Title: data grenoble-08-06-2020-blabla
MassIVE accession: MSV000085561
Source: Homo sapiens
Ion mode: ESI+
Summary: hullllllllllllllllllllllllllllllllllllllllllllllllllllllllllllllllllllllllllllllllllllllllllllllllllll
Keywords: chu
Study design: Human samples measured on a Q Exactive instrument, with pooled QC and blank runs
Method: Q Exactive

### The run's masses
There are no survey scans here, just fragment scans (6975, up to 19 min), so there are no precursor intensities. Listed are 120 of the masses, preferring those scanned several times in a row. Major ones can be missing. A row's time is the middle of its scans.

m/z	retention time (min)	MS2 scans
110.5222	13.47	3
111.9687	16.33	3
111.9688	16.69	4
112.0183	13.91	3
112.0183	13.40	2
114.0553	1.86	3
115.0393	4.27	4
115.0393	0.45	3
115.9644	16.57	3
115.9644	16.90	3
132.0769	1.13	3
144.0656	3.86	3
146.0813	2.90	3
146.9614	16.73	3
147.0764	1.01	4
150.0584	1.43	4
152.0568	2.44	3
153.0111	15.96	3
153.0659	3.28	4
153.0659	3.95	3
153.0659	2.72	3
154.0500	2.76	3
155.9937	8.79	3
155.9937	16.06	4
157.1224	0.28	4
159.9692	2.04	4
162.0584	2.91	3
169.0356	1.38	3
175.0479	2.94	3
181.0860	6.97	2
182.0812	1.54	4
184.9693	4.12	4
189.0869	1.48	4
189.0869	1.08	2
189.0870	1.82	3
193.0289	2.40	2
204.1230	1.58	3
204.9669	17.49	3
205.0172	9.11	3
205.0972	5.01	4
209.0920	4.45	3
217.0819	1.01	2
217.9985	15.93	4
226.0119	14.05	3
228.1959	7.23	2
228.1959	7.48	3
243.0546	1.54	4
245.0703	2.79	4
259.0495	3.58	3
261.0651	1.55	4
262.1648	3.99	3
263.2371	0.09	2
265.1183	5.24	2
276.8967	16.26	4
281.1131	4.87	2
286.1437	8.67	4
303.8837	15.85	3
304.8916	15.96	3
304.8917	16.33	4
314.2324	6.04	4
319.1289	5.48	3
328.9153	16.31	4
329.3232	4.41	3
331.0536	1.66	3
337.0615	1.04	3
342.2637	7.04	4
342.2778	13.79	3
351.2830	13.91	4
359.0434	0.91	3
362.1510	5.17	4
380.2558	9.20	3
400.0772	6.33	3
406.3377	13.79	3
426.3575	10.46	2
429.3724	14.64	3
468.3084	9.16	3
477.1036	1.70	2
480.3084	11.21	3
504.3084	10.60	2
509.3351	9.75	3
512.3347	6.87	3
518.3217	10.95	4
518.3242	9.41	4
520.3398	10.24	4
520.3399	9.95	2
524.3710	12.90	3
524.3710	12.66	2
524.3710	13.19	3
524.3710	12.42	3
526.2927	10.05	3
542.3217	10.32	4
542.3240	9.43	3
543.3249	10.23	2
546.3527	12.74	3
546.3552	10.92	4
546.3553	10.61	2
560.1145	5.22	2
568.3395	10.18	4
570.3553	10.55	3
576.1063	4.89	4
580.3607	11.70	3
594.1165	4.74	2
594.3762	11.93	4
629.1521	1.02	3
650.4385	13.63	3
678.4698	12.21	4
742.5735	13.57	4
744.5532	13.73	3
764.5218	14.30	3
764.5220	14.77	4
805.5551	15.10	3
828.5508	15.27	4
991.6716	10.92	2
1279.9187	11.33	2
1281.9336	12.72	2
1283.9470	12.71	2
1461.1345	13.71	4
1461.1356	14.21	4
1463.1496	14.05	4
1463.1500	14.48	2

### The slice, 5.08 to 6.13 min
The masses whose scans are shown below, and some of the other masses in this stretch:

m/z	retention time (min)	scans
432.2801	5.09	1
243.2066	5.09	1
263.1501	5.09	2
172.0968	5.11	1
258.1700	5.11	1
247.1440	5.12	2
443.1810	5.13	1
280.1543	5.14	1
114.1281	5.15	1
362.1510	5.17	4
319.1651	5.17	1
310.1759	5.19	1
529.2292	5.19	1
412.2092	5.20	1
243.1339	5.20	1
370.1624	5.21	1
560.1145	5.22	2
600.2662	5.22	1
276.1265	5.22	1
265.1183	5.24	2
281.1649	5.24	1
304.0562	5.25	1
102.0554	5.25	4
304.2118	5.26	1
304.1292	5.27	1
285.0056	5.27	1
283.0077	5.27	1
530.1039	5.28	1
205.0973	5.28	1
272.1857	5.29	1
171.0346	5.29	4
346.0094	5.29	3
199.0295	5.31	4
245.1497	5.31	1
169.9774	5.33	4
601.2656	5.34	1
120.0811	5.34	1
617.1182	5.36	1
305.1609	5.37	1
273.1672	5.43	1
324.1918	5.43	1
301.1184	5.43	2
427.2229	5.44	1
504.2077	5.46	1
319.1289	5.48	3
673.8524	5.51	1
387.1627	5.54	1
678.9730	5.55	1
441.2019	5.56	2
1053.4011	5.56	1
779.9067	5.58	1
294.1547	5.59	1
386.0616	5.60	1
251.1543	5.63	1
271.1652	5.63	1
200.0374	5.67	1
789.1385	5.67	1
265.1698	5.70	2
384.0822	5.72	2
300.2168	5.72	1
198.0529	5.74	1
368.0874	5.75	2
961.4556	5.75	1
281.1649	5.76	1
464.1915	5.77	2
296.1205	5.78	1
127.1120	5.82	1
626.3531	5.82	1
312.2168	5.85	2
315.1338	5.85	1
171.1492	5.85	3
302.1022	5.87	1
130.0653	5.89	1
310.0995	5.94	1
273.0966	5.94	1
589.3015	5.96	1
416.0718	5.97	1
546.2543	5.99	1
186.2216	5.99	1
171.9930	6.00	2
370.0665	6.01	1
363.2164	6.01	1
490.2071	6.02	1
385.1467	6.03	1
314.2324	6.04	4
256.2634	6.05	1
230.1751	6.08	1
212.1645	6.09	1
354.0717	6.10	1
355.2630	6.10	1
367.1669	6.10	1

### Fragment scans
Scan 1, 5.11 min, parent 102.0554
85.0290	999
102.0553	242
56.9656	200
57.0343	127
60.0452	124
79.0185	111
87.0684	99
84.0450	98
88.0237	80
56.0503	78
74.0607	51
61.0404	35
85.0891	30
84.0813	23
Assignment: C4H8NO2+; most likely C4H7NO2 as [M+H]+. No structure assigned.
Possible structures for C4H7NO2 [M+H]+ (probability):
  Acetoacetamide, CC(=O)CC(N)=O, p=27%
  none of these, p=73%
Peak formulas, by exact mass:
  102.0553 C4H8NO2+ precursor
  85.0290 C4H5O2+ (loss of NH3)
  84.0450 C4H6NO+ (loss of H2O)
  74.0607 C3H8NO+ (loss of CO)
  60.0452 C2H6NO+ (loss of C2H2O)
  57.0343 C3H5O+ (loss of CH3NO)
  56.0503 C3H6N+ (loss of CH2O2)

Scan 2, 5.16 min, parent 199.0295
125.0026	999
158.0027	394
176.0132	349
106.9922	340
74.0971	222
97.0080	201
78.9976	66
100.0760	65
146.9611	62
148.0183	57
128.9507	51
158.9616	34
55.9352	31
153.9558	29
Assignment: No confident formula. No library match.

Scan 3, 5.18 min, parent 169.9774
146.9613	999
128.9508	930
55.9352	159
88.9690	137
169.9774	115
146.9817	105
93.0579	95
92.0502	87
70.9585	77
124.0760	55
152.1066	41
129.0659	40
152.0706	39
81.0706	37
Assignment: Likely inorganic or metal-containing ion.

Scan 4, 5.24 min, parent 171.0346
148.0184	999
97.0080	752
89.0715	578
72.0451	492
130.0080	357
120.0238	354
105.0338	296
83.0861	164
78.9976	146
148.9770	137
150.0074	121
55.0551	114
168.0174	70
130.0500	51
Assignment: No confident formula. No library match.

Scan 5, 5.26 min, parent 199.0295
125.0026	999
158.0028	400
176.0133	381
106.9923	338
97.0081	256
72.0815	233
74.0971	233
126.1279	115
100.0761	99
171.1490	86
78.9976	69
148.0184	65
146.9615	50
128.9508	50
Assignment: No confident formula. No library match.

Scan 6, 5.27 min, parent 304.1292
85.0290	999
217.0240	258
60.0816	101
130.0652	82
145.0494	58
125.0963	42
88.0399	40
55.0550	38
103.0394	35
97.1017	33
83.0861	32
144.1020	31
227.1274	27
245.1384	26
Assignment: Ion formula probably C15H18N3O4+. The call may need more than this one scan.
Possible structures for C15H17N3O4 [M+H]+ (probability):
  indol-3-ylacetylglutamine, NC(=O)CCC(NC(=O)Cc1c[nH]c2ccccc12)C(=O)O, p=34%
  none of these, p=66%
Peak formulas, by exact mass:
  145.0494 C6H9O4+
  130.0652 C9H8N+
  125.0963 C8H13O+
  88.0399 C3H6NO2+
  85.0290 C4H5O2+
  60.0816 C3H10N+

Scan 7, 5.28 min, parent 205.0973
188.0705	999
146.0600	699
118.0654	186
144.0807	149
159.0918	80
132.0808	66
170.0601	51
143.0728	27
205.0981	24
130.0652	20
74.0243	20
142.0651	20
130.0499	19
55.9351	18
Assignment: Likely Tryptophan, NC(Cc1c[nH]c2ccccc12)C(=O)O (C11H12N2O2, [M+H]+). Class: Indoles and derivatives.
Possible structures for C11H12N2O2 [M+H]+ (probability):
  Tryptophan, NC(Cc1c[nH]c2ccccc12)C(=O)O, p=83%
  none of these, p=17%
Peak formulas, by exact mass:
  205.0981 C11H13N2O2+ precursor
  188.0705 C11H10NO2+ (loss of NH3)
  170.0601 C11H8NO+ (loss of H2O + NH3)
  159.0918 C10H11N2+ tryptophan immonium
  146.0600 C9H8NO+ (loss of C2H5NO)
  144.0807 C10H10N+ (loss of CH3NO2)
  132.0808 C9H10N+ (loss of C2H3NO2)
  118.0654 C8H8N+ (loss of C3H5NO2)

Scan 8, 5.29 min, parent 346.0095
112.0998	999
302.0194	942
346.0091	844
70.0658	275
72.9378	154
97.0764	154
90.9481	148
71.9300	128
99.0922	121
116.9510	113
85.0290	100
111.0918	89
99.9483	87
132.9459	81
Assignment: Reads as iron adduct ion (FeC10H14N2O8+).

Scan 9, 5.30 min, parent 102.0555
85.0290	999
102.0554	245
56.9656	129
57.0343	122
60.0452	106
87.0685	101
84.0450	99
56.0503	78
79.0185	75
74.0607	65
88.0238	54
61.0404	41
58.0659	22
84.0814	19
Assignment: C4H8NO2+; most likely C4H7NO2 as [M+H]+. No structure assigned.
Possible structures for C4H7NO2 [M+H]+ (probability):
  Acetoacetamide, CC(=O)CC(N)=O, p=27%
  none of these, p=73%
Peak formulas, by exact mass:
  102.0554 C4H8NO2+ precursor
  85.0290 C4H5O2+ (loss of NH3)
  84.0450 C4H6NO+ (loss of H2O)
  74.0607 C3H8NO+ (loss of CO)
  60.0452 C2H6NO+ (loss of C2H2O)
  57.0343 C3H5O+ (loss of CH3NO)
  56.0503 C3H6N+ (loss of CH2O2)

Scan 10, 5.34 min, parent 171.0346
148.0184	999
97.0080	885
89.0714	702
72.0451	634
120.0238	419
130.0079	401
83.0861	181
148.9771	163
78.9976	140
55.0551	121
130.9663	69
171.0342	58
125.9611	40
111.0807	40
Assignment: No confident formula. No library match.

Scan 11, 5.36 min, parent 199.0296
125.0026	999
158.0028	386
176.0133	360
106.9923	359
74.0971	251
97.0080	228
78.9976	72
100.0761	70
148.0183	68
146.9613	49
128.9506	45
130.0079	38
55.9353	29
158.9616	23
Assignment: No confident formula. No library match.

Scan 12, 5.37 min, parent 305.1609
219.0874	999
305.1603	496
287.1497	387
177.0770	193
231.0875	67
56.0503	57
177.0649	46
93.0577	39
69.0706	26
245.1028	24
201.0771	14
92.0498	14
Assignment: C15H21N4O3+; most likely C15H20N4O3 as [M+H]+. No structure assigned.

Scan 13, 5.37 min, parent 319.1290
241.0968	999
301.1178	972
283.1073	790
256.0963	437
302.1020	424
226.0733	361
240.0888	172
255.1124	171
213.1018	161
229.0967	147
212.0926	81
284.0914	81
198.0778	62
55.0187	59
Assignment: Ion formula probably C16H19N2O5+. This ion alone may not settle the call.

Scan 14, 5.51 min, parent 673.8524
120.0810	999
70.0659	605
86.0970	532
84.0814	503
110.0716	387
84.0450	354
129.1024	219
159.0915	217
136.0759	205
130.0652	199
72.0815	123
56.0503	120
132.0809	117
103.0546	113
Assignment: Fragments with one fitting formula: 136.0759 C8H10NO+, 132.0809 C9H10N+, 130.0652 C9H8N+, 129.1024 C6H13N2O+, 120.0810 C8H10N+, 110.0716 C5H8N3+, 103.0546 C8H7+, 86.0970 C5H12N+, 84.0814 C5H10N+, 84.0450 C4H6NO+, 72.0815 C4H10N+, 70.0659 C4H8N+. Possible markers: 136.0759 (tyrosine immonium), 130.0652 (indole methylene), 120.0810 (phenylalanine immonium). No confident formula. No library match.

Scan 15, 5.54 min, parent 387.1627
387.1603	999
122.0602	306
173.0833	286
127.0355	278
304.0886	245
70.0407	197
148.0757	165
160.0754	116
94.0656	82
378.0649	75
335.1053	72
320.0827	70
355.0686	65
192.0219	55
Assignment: Fragments with one fitting formula: 148.0757 C9H10NO+, 122.0602 C7H8NO+, 94.0656 C6H8N+, 70.0407 C2H4N3+. No confident formula. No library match.

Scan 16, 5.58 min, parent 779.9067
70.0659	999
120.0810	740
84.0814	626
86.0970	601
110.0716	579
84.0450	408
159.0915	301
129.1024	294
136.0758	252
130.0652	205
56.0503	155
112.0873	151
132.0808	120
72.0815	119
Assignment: Fragments with one fitting formula: 136.0758 C8H10NO+, 132.0808 C9H10N+, 130.0652 C9H8N+, 129.1024 C6H13N2O+, 120.0810 C8H10N+, 112.0873 C5H10N3+, 110.0716 C5H8N3+, 86.0970 C5H12N+, 84.0814 C5H10N+, 84.0450 C4H6NO+, 72.0815 C4H10N+, 70.0659 C4H8N+. Possible markers: 136.0758 (tyrosine immonium), 130.0652 (indole methylene), 120.0810 (phenylalanine immonium). No confident formula. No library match.

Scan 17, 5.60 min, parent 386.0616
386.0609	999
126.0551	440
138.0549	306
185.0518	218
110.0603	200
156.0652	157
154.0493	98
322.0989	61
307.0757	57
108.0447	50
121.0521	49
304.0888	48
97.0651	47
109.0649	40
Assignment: C15H14F2N3O5S+; most likely C15H13F2N3O5S as [M+H]+. No structure assigned. Class: Benzimidazoles.
Possible structures for C15H13F2N3O5S [M+H]+ (probability):
  COc1c(CS(=O)(=O)c2nc3ccc(OC(F)F)cc3[nH]2)[nH]ccc1=O (in silico), p=18%
  none of these, p=82%
Peak formulas, by exact mass:
  386.0609 C15H14F2N3O5S+ precursor
  138.0549 C7H8NO2+
  126.0551 C6H8NO2+
  121.0521 C7H7NO+•
  110.0603 C6H8NO+
  109.0649 C7H9O+
  108.0447 C6H6NO+
  97.0651 C6H9O+

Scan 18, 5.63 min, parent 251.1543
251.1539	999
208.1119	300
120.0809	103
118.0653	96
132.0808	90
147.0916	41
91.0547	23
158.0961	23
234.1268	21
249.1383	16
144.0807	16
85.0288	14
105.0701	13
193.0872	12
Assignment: Likely Normianserin, c1ccc2c(c1)Cc1ccccc1N1CCNCC21 (C17H18N2, [M+H]+). Class: Tetrahydroisoquinolines.
Possible structures for C17H18N2 [M+H]+ (probability):
  Normianserin, c1ccc2c(c1)Cc1ccccc1N1CCNCC21, p=88%
  none of these, p=12%
Peak formulas, by exact mass:
  251.1539 C17H19N2+ precursor
  208.1119 C15H14N+ (loss of C2H5N)
  158.0961 C11H12N+ (loss of C6H7N)
  147.0916 C9H11N2+
  144.0807 C10H10N+
  132.0808 C9H10N+
  120.0809 C8H10N+
  118.0653 C8H8N+
  105.0701 C8H9+
  91.0547 C7H7+ benzyl/tropylium

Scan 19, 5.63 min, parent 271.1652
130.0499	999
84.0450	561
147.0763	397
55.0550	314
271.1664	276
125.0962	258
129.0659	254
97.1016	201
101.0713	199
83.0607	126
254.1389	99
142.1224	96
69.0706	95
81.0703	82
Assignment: C13H23N2O4+; most likely C13H22N2O4 as [M+H]+. No structure assigned.
Peak formulas, by exact mass:
  271.1664 C13H23N2O4+ precursor
  254.1389 C13H20NO4+ (loss of NH3)
  147.0763 C5H11N2O3+
  142.1224 C8H16NO+
  130.0499 C5H8NO3+
  129.0659 C5H9N2O2+
  125.0962 C8H13O+
  101.0713 C4H9N2O+
  97.1016 C7H13+
  84.0450 C4H6NO+
  83.0607 C4H7N2+
  81.0703 C6H9+
  69.0706 C5H9+
  55.0550 C4H7+

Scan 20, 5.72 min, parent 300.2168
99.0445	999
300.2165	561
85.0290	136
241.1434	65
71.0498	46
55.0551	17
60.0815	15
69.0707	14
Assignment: The ion is C16H30NO4+.
Possible structures for C16H30NO4 [M]+ (probability):
  [4-carboxy-3-[(E)-oct-2-enoyl]oxybutyl]-trimethylazanium, CCCCCC=CC(=O)OC(CC[N+](C)(C)C)CC(=O)O, p=24%
  none of these, p=76%
Peak formulas, by exact mass:
  300.2165 C16H30NO4+ precursor
  241.1434 C13H21O4+ (loss of C3H9N)
  99.0445 C5H7O2+
  85.0290 C4H5O2+
  71.0498 C4H7O+

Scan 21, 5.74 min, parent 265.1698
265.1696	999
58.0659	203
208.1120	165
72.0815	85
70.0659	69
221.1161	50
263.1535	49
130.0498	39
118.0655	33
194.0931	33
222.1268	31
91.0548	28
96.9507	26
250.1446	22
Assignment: C18H21N2+; most likely C18H20N2 as [M+H]+. No structure assigned. Class: Benzazepines.
Possible structures for C18H20N2 [M+H]+ (probability):
  [CH2-][NH+]1CCN2c3ccccc3Cc3ccccc3C2C1 (in silico), p=18%
  none of these, p=82%
Peak formulas, by exact mass:
  265.1696 C18H21N2+ precursor
  208.1120 C15H14N+ (loss of C3H7N)
  118.0655 C8H8N+
  91.0548 C7H7+
  72.0815 C4H10N+
  70.0659 C4H8N+
  58.0659 C3H8N+

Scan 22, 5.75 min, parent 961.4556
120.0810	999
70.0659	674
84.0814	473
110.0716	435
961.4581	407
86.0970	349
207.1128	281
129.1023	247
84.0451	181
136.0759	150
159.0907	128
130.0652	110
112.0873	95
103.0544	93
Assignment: Fragments with one fitting formula: 136.0759 C8H10NO+, 130.0652 C9H8N+, 129.1023 C6H13N2O+, 120.0810 C8H10N+, 112.0873 C5H10N3+, 110.0716 C5H8N3+, 103.0544 C8H7+, 86.0970 C5H12N+, 84.0814 C5H10N+, 84.0451 C4H6NO+, 70.0659 C4H8N+. Possible markers: 120.0810 (phenylalanine immonium), 110.0716 (histidine immonium), 86.0970 (leucine or isoleucine immonium). No confident formula. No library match.

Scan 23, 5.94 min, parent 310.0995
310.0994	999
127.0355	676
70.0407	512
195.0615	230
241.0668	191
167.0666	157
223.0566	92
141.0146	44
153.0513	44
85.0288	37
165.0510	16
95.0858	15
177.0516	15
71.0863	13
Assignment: C14H14F2N3O3+; most likely C14H13F2N3O3 as [M+H]+. No structure assigned. Class: Benzene and substituted derivatives.
Possible structures for C14H13F2N3O3 [M+H]+ (probability):
  O=C(O)C1COC(Cn2cncn2)(c2ccc(F)cc2F)C1 (in silico), p=19%
  O=C(O)C1(C(O)(Cn2cncn2)c2ccc(F)cc2F)CC1, p=5%
  none of these, p=76%
Peak formulas, by exact mass:
  310.0994 C14H14F2N3O3+ precursor
  241.0668 C10H9F2N3O2+•
  223.0566 C12H9F2O2+ (loss of C2H5N3O)
  195.0615 C11H9F2O+
  167.0666 C10H9F2+
  153.0513 C9H7F2+
  127.0355 C7H5F2+
  85.0288 C4H5O2+

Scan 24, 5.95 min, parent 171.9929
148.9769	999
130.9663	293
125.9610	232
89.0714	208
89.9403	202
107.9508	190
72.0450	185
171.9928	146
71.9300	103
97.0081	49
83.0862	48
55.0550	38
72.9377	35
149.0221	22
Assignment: Reads as iron adduct ion (FeC4H8N2O2+).

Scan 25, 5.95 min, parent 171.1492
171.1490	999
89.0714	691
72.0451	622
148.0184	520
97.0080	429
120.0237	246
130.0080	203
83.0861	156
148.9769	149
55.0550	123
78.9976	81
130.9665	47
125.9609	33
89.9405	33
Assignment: C9H19N2O+; most likely C9H18N2O as [M+H]+. No structure assigned.

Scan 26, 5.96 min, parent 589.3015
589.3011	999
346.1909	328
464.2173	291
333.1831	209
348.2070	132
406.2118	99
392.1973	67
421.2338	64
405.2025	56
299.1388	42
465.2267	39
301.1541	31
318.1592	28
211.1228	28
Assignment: C33H41N4O6+; most likely C33H40N4O6 as [M+H]+. No structure assigned.

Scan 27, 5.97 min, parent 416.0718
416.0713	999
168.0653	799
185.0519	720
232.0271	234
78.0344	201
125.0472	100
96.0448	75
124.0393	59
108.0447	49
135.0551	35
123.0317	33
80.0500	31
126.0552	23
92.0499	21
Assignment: Ion formula probably C16H16F2N3O6S+. Class: Benzimidazoles.
Peak formulas, by exact mass:
  416.0713 C16H16F2N3O6S+ precursor
  135.0551 C7H7N2O+
  125.0472 C6H7NO2+•
  124.0393 C6H6NO2+
  108.0447 C6H6NO+
  96.0448 C5H6NO+

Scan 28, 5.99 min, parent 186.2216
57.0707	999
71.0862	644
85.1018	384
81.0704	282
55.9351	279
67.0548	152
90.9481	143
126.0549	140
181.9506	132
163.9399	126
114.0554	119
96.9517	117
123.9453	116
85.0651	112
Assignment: The ion is C12H28N+.

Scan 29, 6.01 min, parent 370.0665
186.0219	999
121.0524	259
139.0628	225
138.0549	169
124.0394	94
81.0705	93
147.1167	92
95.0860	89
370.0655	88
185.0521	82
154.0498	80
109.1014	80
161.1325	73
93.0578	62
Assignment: [M+H]+ of C15H13F2N3O4S; best candidate, uncertain: COc1c(CS(=O)c2nc3ccc(OC(F)F)cc3[nH]2)[nH]ccc1=O. Class: Benzimidazoles.
Possible structures for C15H13F2N3O4S [M+H]+ (probability):
  COc1c(CS(=O)c2nc3ccc(OC(F)F)cc3[nH]2)[nH]ccc1=O, p=56%
  COc1ccnc(CS(=O)c2nc3ccc(OC(F)F)cc3[nH]2)c1O (in silico), p=3%
  none of these, p=41%
Peak formulas, by exact mass:
  370.0655 C15H14F2N3O4S+ precursor
  139.0628 C7H9NO2+•
  138.0549 C7H8NO2+
  124.0394 C6H6NO2+
  121.0524 C7H7NO+•
  95.0860 C7H11+
  81.0705 C6H9+

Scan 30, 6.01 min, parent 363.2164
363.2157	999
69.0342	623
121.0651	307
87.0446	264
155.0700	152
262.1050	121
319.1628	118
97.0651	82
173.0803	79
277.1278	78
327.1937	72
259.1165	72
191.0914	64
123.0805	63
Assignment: Candidate ion formulas, none certain: C21H31O5+ 0.90. Top candidate: [M+H]+ of C21H30O5. Assuming C21H31O5+: fragments: 191.0914 C8H15O5+, 155.0700 C8H11O3+, 123.0805 C8H11O+, 121.0651 C8H9O+, 97.0651 C6H9O+, 87.0446 C4H7O2+, 69.0342 C4H5O+. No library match.

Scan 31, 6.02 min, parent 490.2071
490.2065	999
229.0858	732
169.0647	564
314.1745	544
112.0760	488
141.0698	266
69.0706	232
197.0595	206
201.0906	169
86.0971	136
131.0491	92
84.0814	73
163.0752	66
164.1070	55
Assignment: C25H32NO9+; most likely C25H31NO9 as [M+H]+. No structure assigned. Class: Organooxygen compounds.
Possible structures for C25H31NO9 [M+H]+ (probability):
  COc1cc(C=CC=CC=CC(=O)N2CCCCC2)ccc1OC1OC(C(=O)O)C(O)C(O)C1O (in silico), p=15%
  none of these, p=85%
Peak formulas, by exact mass:
  490.2065 C25H32NO9+ precursor
  314.1745 C16H26O6+•
  229.0858 C14H13O3+
  197.0595 C13H9O2+
  169.0647 C12H9O+
  164.1070 C10H14NO+
  163.0752 C10H11O2+
  141.0698 C11H9+
  131.0491 C9H7O+
  112.0760 C6H10NO+
  86.0971 C5H12N+
  84.0814 C5H10N+
  69.0706 C5H9+

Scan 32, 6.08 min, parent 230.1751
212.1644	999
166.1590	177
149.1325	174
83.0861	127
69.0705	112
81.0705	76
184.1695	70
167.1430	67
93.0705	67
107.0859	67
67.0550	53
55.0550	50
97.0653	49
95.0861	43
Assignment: C12H24NO3+; most likely C12H23NO3 as [M+H]+. No structure assigned. Class: Fatty Acyls.
Possible structures for C12H23NO3 [M+H]+ (probability):
  12-amino-12-oxododecanoic acid, NC(=O)CCCCCCCCCCC(=O)O (in silico), p=21%
  none of these, p=79%
Peak formulas, by exact mass:
  212.1644 C12H22NO2+ (loss of H2O)
  184.1695 C11H22NO+ (loss of CH2O2)
  167.1430 C11H19O+ (loss of CH5NO2)
  166.1590 C11H20N+ (loss of CH2O2 + H2O)
  149.1325 C11H17+
  107.0859 C8H11+
  97.0653 C6H9O+
  95.0861 C7H11+
  93.0705 C7H9+
  83.0861 C6H11+
  81.0705 C6H9+
  69.0705 C5H9+
  67.0550 C5H7+
  55.0550 C4H7+

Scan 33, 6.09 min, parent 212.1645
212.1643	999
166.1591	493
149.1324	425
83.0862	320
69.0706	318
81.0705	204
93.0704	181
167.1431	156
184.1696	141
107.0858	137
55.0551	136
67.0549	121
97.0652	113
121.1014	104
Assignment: Comes out with scan 32, and together they fit one molecule, C12H23NO3, as [M+H]+ there and [M+H-H2O]+ here. So this ion is probably C12H22NO2+.
Possible structures (probability):
  azacyclotridecane-2,13-dione, O=C1CCCCCCCCCCC(=O)N1 as [M+H]+, p=16%
  12-amino-12-oxododecanoic acid, NC(=O)CCCCCCCCCCC(=O)O as [M+H-H2O]+ (in silico), p=9%
  none of these, p=75%
Peak formulas, by exact mass:
  212.1643 C12H22NO2+ precursor
  184.1696 C11H22NO+ (loss of CO)
  167.1431 C11H19O+ (loss of CH3NO)
  166.1591 C11H20N+ (loss of CH2O2)
  149.1324 C11H17+ (loss of CH5NO2)
  121.1014 C9H13+ (loss of C3H9NO2)
  107.0858 C8H11+
  97.0652 C6H9O+
  93.0704 C7H9+
  83.0862 C6H11+
  81.0705 C6H9+
  69.0706 C5H9+
  67.0549 C5H7+
  55.0551 C4H7+

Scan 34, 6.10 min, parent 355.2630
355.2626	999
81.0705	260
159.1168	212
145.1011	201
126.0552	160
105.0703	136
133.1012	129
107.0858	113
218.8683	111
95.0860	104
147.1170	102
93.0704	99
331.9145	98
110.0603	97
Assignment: The ion is C24H35O2+. Class: Steroids and steroid derivatives.
Peak formulas, by exact mass:
  355.2626 C24H35O2+ precursor
  159.1168 C12H15+
  147.1170 C11H15+
  145.1011 C11H13+
  133.1012 C10H13+
  107.0858 C8H11+
  105.0703 C8H9+
  95.0860 C7H11+
  93.0704 C7H9+
  81.0705 C6H9+

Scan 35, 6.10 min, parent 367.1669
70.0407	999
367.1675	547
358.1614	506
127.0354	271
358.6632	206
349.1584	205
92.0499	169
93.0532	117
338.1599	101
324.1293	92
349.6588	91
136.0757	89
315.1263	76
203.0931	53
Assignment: Losses from the precursor: H2O to 349.1584. Fragments with one fitting formula: 136.0757 C8H10NO+, 92.0499 C6H6N+, 70.0407 C2H4N3+. No confident formula. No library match.

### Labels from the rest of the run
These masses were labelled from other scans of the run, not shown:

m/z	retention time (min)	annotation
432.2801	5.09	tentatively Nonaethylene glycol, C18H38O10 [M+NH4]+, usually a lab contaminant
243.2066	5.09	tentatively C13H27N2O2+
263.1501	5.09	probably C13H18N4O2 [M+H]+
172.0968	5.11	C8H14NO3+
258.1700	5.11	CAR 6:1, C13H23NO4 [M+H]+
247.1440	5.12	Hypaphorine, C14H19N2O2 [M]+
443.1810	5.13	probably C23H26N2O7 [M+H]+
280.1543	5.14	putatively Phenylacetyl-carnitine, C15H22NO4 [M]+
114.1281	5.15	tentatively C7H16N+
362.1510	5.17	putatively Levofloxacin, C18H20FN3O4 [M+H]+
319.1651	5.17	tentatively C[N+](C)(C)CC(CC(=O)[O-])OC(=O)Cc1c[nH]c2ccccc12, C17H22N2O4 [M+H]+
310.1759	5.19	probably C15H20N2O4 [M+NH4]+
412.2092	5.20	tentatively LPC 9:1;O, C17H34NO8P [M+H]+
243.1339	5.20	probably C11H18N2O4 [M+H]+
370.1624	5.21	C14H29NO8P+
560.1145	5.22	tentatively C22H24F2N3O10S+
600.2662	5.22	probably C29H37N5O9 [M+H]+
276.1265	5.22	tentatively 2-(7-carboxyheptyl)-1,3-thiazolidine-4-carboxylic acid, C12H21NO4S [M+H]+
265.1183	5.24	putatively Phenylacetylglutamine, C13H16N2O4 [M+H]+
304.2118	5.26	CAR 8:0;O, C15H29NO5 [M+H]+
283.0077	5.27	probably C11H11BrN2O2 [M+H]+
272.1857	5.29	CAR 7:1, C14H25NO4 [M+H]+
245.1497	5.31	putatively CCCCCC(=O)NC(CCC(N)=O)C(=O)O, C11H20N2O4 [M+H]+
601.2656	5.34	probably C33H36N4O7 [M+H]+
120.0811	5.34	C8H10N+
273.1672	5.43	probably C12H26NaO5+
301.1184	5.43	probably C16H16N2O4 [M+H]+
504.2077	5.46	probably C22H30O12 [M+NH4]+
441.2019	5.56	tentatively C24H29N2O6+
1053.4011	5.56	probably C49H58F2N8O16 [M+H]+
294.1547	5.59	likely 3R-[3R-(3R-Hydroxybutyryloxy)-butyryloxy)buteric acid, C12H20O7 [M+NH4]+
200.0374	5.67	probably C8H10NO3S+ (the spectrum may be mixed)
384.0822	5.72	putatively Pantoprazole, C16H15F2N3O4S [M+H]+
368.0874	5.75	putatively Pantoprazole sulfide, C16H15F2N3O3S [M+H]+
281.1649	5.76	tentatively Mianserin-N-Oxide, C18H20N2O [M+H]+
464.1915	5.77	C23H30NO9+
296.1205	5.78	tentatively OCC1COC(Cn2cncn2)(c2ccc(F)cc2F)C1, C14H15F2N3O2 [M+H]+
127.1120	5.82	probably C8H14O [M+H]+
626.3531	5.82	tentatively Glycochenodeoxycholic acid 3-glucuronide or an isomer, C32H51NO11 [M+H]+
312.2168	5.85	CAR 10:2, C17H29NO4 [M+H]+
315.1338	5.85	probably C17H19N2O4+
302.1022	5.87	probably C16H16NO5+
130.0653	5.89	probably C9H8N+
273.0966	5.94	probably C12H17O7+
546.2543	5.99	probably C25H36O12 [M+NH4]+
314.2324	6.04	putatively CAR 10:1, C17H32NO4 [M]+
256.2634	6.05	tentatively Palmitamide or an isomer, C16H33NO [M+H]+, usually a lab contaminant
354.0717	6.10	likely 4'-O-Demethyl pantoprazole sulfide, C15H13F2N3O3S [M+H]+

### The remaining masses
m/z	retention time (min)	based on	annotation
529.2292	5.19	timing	probably [2M+H]+ of the molecule that gives 265.1183 (putatively Phenylacetylglutamine)
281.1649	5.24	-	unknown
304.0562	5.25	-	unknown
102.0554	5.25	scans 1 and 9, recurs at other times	probably C4H7NO2 [M+H]+ (perhaps background, or a peak's tail)
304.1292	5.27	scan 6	tentatively C15H18N3O4+
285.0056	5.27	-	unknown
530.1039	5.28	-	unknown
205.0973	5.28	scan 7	likely Tryptophan, C11H12N2O2 [M+H]+
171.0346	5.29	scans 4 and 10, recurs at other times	unknown (perhaps background, or a peak's tail)
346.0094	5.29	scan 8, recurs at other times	probably an iron adduct ion (perhaps background, or a peak's tail)
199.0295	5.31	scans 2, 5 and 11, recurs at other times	unknown (perhaps background, or a peak's tail)
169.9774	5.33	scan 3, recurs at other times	probably an inorganic or metal-containing ion (perhaps background, or a peak's tail)
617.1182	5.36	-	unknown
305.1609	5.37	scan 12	probably C15H20N4O3 [M+H]+
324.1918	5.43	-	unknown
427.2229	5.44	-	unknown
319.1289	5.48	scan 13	tentatively C16H19N2O5+
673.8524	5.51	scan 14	unknown
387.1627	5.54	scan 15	unknown
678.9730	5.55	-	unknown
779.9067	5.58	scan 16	unknown
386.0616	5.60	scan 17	probably C15H13F2N3O5S [M+H]+
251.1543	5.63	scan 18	likely Normianserin, C17H18N2 [M+H]+
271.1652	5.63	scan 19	probably C13H22N2O4 [M+H]+
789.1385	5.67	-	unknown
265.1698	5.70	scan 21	probably C18H20N2 [M+H]+
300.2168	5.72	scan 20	C16H30NO4+
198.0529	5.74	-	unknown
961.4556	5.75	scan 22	unknown
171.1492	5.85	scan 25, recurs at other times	probably C9H18N2O [M+H]+ (perhaps background, or a peak's tail)
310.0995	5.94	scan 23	probably C14H13F2N3O3 [M+H]+
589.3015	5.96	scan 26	probably C33H40N4O6 [M+H]+
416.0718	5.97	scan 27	tentatively C16H16F2N3O6S+
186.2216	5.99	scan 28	probably C12H28N+
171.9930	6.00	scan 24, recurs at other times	probably an iron adduct ion (perhaps background, or a peak's tail)
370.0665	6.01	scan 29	tentatively COc1c(CS(=O)c2nc3ccc(OC(F)F)cc3[nH]2)[nH]ccc1=O, C15H13F2N3O4S [M+H]+
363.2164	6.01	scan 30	unknown
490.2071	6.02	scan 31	probably C25H31NO9 [M+H]+
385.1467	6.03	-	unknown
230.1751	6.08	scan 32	probably C12H23NO3 [M+H]+
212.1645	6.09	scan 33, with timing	probably [M+H-H2O]+ of the molecule that gives 230.1751 (C12H23NO3)
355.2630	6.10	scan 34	C24H35O2+
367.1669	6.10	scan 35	unknown

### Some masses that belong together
- At 5.24 min, 2 masses probably come from one molecule, putatively Phenylacetylglutamine (C13H16N2O4): 265.1183 [M+H]+ and 529.2292 [2M+H]+.
- At 6.08 min, 2 masses probably come from one molecule, C12H23NO3: 230.1751 [M+H]+ and 212.1645 [M+H-H2O]+.